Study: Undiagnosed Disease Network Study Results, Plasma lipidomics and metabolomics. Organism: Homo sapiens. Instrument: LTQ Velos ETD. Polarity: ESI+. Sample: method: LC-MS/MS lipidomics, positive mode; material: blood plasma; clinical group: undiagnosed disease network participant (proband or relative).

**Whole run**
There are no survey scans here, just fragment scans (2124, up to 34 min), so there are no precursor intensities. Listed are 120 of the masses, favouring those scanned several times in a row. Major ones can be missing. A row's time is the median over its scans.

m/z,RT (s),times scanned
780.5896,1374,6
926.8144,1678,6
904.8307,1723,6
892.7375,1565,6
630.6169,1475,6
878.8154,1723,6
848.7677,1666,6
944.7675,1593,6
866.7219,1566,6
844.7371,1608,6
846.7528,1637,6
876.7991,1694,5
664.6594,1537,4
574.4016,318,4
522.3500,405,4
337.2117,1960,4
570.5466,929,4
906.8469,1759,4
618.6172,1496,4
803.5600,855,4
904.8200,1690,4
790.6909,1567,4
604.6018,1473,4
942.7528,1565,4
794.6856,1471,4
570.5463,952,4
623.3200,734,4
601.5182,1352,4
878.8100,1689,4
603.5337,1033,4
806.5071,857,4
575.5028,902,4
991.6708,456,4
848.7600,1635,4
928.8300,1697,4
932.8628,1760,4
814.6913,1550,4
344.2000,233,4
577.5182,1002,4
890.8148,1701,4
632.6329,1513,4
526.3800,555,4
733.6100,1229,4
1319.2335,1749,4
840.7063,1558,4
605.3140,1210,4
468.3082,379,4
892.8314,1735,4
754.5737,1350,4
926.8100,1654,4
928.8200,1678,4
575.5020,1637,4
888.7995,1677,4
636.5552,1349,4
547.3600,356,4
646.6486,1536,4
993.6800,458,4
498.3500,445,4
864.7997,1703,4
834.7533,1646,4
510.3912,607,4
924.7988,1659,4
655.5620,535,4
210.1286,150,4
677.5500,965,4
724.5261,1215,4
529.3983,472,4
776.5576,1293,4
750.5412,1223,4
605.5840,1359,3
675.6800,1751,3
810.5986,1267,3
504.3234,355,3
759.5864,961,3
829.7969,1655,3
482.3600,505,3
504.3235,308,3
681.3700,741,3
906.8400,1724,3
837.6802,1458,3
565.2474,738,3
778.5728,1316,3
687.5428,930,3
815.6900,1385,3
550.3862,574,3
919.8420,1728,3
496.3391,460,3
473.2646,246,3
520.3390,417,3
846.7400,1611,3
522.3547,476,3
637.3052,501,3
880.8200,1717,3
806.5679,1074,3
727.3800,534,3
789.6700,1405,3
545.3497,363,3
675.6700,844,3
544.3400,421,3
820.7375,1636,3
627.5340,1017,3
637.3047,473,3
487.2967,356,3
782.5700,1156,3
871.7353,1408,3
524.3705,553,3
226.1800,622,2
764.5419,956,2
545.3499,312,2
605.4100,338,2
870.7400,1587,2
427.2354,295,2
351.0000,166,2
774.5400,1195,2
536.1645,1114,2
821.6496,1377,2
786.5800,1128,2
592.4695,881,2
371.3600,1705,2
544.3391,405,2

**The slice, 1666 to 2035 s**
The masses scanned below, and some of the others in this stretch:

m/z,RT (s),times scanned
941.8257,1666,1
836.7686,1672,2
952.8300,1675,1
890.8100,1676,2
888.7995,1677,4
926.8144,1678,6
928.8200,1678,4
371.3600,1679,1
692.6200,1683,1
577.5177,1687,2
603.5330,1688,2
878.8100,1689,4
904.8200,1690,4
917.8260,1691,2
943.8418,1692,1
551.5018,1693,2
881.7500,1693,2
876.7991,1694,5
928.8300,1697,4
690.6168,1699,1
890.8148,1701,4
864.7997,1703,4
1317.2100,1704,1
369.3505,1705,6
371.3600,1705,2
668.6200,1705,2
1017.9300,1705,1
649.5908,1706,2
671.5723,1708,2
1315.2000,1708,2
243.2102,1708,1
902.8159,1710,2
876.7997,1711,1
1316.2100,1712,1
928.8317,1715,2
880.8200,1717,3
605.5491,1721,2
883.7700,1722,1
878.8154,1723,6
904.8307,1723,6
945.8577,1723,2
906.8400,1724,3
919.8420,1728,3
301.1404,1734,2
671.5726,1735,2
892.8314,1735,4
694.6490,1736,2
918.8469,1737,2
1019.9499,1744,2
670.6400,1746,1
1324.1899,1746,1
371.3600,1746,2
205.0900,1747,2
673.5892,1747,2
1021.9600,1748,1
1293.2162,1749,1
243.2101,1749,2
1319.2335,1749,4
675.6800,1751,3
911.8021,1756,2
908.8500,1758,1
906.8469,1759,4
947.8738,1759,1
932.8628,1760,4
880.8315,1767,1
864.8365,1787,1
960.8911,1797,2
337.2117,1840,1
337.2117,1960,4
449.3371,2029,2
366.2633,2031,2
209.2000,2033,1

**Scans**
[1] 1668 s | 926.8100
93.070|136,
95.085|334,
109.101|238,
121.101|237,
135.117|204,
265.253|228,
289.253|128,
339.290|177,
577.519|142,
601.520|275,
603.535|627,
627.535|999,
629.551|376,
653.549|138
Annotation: Tentative composition C59H106NO6+.

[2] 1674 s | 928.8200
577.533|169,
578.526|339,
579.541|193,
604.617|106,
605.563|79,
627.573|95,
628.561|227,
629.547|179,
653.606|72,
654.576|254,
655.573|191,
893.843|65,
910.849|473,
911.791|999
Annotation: Tentative composition C59H108NO6+. The selected precursor is its M+2 isotope peak. (p = 0.71)

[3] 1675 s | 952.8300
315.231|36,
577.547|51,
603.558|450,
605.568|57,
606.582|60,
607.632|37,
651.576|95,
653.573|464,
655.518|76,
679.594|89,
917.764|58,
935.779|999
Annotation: The ion is C61H110NO6+. A better scan would help confirm this. Much of the strong signal is not assigned to this ion.

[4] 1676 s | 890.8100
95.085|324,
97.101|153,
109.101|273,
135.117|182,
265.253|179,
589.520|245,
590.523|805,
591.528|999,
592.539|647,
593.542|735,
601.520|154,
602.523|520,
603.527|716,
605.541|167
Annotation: The ion is C56H106NO6+. The selected precursor is its M+2 isotope peak.

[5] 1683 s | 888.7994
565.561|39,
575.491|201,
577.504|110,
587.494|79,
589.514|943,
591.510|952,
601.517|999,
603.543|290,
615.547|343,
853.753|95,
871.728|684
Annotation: The ion is C56H106NO6+.

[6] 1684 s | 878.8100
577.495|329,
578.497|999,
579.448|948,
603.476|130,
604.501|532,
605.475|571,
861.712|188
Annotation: Tentative composition C55H106NO6+. The selected precursor is its M+2 isotope peak.

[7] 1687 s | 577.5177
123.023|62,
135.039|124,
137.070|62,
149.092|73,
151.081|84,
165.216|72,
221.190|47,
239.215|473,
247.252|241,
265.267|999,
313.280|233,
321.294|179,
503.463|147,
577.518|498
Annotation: The ion is C37H69O4+. A better scan would help confirm this. Much of the strong signal is not assigned to this ion.

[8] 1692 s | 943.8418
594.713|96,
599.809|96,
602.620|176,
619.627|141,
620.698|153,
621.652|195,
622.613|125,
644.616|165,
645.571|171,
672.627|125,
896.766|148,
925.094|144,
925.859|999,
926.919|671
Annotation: Tentative composition C59H111N2O6+. Another ion of the same compound would help confirm this.

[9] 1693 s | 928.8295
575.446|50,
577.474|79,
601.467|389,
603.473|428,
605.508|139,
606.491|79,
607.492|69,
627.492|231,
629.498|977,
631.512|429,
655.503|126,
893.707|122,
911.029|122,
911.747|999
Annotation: The ion is C59H110NO6+. A better scan would help confirm this. Much of the strong signal is not assigned to this ion.

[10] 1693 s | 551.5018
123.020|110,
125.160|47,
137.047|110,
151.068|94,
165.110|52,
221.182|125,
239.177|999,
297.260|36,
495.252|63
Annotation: The ion is C35H67O4+. A better scan would help confirm this. Much of the strong signal is not assigned to this ion.

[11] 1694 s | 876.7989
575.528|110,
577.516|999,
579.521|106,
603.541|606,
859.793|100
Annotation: Tentative composition C55H106NO6+.

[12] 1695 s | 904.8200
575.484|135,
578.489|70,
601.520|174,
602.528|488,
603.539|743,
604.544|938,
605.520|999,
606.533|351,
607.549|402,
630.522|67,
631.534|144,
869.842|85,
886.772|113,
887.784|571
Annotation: Tentative composition C57H108NO6+. The selected precursor is its M+2 isotope peak.

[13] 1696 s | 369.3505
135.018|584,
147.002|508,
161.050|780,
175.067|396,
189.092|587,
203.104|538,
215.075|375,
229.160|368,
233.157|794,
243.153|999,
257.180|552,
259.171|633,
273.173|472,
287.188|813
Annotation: The ion is C27H45+. A better scan would help confirm this. Much of the strong signal is not assigned to this ion.

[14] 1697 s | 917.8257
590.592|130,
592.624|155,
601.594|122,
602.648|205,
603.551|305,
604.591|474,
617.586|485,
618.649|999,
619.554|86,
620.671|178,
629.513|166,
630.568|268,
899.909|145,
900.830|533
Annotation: Tentative composition C57H109N2O6+. Another ion of the same compound would help confirm this.

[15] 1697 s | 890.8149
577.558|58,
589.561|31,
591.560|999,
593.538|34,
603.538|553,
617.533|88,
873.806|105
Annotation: The ion is C56H108NO6+. (p = 0.92). Likely class: Glycerolipids. A better scan would help confirm this.
Peak assignments:
577.558 C38H73O3+

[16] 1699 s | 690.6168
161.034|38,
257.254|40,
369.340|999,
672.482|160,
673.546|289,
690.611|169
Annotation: Tentative composition C47H80NO2+. A better scan would help confirm this. (p = 0.79).
Peak assignments:
690.611 precursor
369.340 C26H43N+•

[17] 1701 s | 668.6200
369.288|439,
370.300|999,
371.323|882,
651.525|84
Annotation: Tentative composition C41H82NO5+. A better scan would help confirm this. Much of the strong signal is not assigned to this ion.

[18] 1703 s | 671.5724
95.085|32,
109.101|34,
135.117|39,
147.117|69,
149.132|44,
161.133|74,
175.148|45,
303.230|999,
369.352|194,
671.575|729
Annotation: Tentatively the lipid CE 18:2 (C45H76O2, [M+Na]+). (p = 0.58).
Peak assignments:
671.575 precursor
369.352 C27H45+
303.230 C18H32NaO2+
175.148 C13H19+
161.133 C12H17+
149.132 C11H17+
147.117 C11H15+

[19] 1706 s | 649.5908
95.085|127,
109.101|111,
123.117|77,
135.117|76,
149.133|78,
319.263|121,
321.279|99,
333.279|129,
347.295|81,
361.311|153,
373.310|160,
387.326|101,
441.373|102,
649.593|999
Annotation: Elutes with scan 18, and together they fit one molecule, C45H76O2, as [M+Na]+ there and [M+H]+ here. The ion is then C45H77O2+.
Peak assignments:
649.593 precursor
441.373 C30H49O2+
387.326 C26H43O2+
373.310 C25H41O2+
361.311 C24H41O2+
347.295 C23H39O2+
333.279 C22H37O2+
321.279 C21H37O2+
319.263 C21H35O2+
149.133 C11H17+
135.117 C10H15+
123.117 C9H15+
109.101 C8H13+
95.085 C7H11+

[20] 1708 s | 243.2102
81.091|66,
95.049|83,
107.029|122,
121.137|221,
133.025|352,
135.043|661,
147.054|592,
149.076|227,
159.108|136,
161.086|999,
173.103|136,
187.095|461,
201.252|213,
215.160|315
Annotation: The ion is C18H27+. A better scan would help confirm this. Much of the strong signal is not assigned to this ion.

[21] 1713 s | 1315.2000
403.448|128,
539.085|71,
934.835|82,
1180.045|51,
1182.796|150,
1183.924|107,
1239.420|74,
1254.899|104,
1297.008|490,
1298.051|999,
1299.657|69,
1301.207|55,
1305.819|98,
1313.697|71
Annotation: The ion is C90H156NO4+. Another ion of the same compound would help confirm this. Much of the strong signal is not assigned to this ion.

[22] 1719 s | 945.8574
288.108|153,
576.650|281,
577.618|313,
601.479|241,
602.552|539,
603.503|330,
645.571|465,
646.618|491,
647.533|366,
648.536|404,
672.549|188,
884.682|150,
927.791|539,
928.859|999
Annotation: The ion is C59H113N2O6+. Another ion of the same compound would help confirm this.

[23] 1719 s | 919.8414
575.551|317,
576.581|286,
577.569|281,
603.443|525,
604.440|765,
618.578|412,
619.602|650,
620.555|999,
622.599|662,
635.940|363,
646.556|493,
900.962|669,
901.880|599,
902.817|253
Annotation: Tentative composition C57H111N2O6+. Another ion of the same compound would help confirm this.

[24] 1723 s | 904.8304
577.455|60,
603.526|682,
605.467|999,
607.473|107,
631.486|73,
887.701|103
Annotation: Tentative composition C57H110NO6+. Much of the strong signal is not assigned to this ion.

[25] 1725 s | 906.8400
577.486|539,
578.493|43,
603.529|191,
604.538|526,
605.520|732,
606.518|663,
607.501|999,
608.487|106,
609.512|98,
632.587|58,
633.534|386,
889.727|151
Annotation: Tentative composition C57H110NO6+. The selected precursor is its M+2 isotope peak.

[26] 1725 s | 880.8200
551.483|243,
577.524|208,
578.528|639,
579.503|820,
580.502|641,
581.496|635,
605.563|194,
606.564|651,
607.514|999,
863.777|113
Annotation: Tentative composition C55H108NO6+. The selected precursor is its M+2 isotope peak.

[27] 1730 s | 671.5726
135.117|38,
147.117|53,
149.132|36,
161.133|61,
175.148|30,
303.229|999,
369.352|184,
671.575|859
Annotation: Tentatively the lipid CE 18:2 (C45H76O2, [M+Na]+). (p = 0.58).
Peak assignments:
671.575 precursor
369.352 C27H45+
303.229 C18H32NaO2+
161.133 C12H17+
147.117 C11H15+

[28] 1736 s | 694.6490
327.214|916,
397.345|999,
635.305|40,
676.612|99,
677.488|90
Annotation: Tentative composition C47H84NO2+.

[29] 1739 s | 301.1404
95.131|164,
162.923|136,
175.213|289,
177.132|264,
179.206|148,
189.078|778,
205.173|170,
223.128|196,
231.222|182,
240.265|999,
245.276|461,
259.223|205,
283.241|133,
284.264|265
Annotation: Tentative composition C16H22NaO4+. A better scan would help confirm this. Much of the strong signal is not assigned to this ion.

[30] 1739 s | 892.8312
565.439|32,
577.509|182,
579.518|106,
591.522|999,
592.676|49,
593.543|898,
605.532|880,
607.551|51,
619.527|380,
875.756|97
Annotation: The ion is C56H110NO6+.

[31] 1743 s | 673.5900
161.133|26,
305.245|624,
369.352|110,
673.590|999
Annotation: C45H78NaO2+; most likely C45H78O2 as [M+Na]+. No structure assigned. (p = 0.81).
Peak assignments:
673.590 precursor
369.352 C27H45+
305.245 C18H34NaO2+
161.133 C12H17+

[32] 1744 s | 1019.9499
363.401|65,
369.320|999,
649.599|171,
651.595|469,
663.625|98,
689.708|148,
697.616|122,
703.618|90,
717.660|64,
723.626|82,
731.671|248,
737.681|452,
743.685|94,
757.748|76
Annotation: Tentative composition C72H123O2+. A better scan would help confirm this. Much of the strong signal is not assigned to this ion.

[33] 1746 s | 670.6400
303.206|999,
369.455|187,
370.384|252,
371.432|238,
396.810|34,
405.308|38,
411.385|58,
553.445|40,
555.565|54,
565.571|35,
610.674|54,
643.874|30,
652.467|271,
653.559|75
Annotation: Tentative composition C45H82NO2+. The selected precursor is its M+2 isotope peak.

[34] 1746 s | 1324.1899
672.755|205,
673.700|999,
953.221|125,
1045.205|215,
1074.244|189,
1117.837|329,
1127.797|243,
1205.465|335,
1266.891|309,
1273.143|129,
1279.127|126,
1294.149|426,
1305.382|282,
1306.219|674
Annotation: Tentative composition C90H156NaO4+. Another ion of the same compound would help confirm this. Much of the strong signal is not assigned to this ion.

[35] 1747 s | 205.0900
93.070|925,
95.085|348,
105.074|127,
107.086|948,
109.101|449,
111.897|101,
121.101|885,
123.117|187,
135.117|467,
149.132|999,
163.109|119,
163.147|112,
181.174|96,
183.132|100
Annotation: Low-mass fragments fit 123.117 C9H15+, 109.101 C8H13+, 95.085 C7H11+. No formula scored well. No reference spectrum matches.

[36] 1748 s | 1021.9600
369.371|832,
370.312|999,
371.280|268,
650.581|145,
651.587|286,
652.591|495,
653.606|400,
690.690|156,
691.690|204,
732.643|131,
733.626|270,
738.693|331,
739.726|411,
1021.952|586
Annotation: Tentative composition C72H123O2+. The selected precursor is its M+2 isotope peak.

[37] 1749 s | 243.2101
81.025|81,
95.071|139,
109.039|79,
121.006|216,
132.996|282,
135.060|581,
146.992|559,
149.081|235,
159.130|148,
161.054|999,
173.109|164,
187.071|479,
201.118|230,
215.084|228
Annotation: The ion is C18H27+. A better scan would help confirm this. Much of the strong signal is not assigned to this ion.

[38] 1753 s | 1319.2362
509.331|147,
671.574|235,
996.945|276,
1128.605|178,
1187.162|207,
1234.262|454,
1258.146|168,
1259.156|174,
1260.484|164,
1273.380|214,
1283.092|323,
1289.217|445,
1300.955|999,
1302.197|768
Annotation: Tentative composition C90H160NO4+. Another ion of the same compound would help confirm this.

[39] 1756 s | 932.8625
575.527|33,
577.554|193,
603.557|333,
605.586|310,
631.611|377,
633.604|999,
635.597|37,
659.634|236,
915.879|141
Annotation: Tentative composition C59H114NO6+. (p = 0.79).
Peak assignments:
659.634 C44H83O3+
605.586 C40H77O3+
603.557 C36H75O6+
577.554 C38H73O3+

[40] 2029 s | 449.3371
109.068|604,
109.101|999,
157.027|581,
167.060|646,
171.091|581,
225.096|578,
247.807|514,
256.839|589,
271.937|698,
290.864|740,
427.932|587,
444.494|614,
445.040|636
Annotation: Tentative composition C26H45N2O4+. A better scan would help confirm this.

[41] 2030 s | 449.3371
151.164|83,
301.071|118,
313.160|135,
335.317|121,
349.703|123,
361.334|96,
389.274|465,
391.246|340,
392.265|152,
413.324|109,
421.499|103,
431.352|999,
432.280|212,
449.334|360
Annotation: Tentative composition C26H45N2O4+. A better scan would help confirm this. Much of the strong signal is not assigned to this ion.

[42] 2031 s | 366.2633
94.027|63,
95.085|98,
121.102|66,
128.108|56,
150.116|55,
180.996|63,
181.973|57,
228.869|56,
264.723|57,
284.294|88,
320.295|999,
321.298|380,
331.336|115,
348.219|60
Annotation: Tentative composition C21H36NO4+. A better scan would help confirm this.

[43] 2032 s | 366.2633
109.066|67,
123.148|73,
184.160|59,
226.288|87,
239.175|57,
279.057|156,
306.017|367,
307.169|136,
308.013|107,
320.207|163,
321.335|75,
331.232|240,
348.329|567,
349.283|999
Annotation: Tentative composition C21H36NO4+. A better scan would help confirm this. Much of the strong signal is not assigned to this ion.

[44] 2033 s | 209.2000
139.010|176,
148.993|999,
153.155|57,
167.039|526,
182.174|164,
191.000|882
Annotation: Reads as siloxane background ion. A better scan would help confirm this. (p = 0.85)

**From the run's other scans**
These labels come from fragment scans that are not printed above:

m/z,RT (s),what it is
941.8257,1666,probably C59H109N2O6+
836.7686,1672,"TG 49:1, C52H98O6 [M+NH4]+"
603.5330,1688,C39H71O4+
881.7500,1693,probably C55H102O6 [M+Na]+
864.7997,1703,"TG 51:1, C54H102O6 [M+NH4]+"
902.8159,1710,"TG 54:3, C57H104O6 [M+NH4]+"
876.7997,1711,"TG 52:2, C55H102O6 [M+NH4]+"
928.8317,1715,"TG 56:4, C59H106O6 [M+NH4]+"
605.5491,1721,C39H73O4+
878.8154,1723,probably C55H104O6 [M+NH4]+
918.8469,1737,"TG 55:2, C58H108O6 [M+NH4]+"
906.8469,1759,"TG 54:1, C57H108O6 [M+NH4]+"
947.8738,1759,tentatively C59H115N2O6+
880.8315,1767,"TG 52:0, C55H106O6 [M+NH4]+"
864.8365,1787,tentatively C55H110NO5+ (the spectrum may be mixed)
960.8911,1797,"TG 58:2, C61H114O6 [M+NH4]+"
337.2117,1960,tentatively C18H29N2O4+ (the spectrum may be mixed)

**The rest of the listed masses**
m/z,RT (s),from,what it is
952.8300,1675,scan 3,probably C61H110NO6+ (the spectrum may be mixed)
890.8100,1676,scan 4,perhaps an isotope peak of C56H106NO6+
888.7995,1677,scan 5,probably C56H106NO6+
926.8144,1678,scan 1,perhaps an isotope peak of C59H106NO6+
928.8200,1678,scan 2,perhaps an isotope peak of C59H108NO6+
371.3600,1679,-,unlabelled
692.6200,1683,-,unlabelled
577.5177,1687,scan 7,probably C37H69O4+ (the spectrum may be mixed)
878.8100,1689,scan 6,perhaps an isotope peak of C55H106NO6+
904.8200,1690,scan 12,perhaps an isotope peak of C57H108NO6+
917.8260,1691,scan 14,tentatively C57H109N2O6+
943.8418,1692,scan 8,tentatively C59H111N2O6+
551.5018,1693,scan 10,probably C35H67O4+ (the spectrum may be mixed)
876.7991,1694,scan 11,tentatively C55H106NO6+
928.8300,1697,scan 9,probably C59H110NO6+ (the spectrum may be mixed)
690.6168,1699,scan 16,tentatively C47H80NO2+
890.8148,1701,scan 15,probably C56H108NO6+
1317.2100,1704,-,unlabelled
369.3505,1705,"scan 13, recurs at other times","probably C27H45+ (the spectrum may be mixed) (perhaps background, or a peak's tail)"
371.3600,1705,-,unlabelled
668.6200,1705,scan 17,tentatively C41H82NO5+ (the spectrum may be mixed)
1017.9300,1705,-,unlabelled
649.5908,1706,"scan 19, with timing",probably [M+H]+ of the molecule that gives 671.5723 (tentatively CE 18:2)
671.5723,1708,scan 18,"tentatively CE 18:2, C45H76O2 [M+Na]+"
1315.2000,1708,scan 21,probably C90H156NO4+ (the spectrum may be mixed)
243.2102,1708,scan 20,probably C18H27+ (the spectrum may be mixed)
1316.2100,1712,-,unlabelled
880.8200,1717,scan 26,perhaps an isotope peak of C55H108NO6+
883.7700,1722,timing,probably [M+Na]+ of the molecule that gives 878.8154 (C55H104O6)
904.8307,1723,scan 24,tentatively C57H110NO6+ (the spectrum may be mixed)
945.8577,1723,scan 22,probably C59H113N2O6+
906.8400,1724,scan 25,perhaps an isotope peak of C57H110NO6+
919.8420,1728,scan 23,tentatively C57H111N2O6+
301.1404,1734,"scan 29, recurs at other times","tentatively C16H22NaO4+ (the spectrum may be mixed) (perhaps background, or a peak's tail)"
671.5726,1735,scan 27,"tentatively CE 18:2, C45H76O2 [M+Na]+"
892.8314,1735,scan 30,probably C56H110NO6+
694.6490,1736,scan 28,tentatively C47H84NO2+
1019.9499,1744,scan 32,tentatively C72H123O2+ (the spectrum may be mixed)
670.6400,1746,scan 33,perhaps an isotope peak of C45H82NO2+
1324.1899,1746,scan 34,tentatively C90H156NaO4+ (the spectrum may be mixed)
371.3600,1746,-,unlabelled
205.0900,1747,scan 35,unlabelled
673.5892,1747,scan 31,probably C45H78O2 [M+Na]+
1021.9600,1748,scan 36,perhaps an isotope peak of C72H123O2+
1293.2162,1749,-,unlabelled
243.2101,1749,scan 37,probably C18H27+ (the spectrum may be mixed)
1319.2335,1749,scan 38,tentatively C90H160NO4+
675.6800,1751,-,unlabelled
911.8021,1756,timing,probably [M+Na]+ of the molecule that gives 906.8469 (TG 54:1)
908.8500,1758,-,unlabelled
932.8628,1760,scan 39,tentatively C59H114NO6+
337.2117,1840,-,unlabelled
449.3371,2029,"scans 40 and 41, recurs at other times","tentatively C26H45N2O4+ (perhaps background, or a peak's tail)"
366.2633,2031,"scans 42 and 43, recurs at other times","tentatively C21H36NO4+ (perhaps background, or a peak's tail)"
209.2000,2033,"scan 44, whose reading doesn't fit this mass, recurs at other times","unlabelled (perhaps background, or a peak's tail)"

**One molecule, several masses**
- At 1708 s, 2 masses probably come from one molecule, tentatively CE 18:2 (C45H76O2): 671.5723 [M+Na]+ and 649.5908 [M+H]+.
- At 1723 s, 2 masses probably come from one molecule, C55H104O6: 878.8154 [M+NH4]+ and 883.7700 [M+Na]+.
- At 1759 s, 2 masses probably come from one molecule, TG 54:1 (C57H108O6): 906.8469 [M+NH4]+ and 911.8021 [M+Na]+.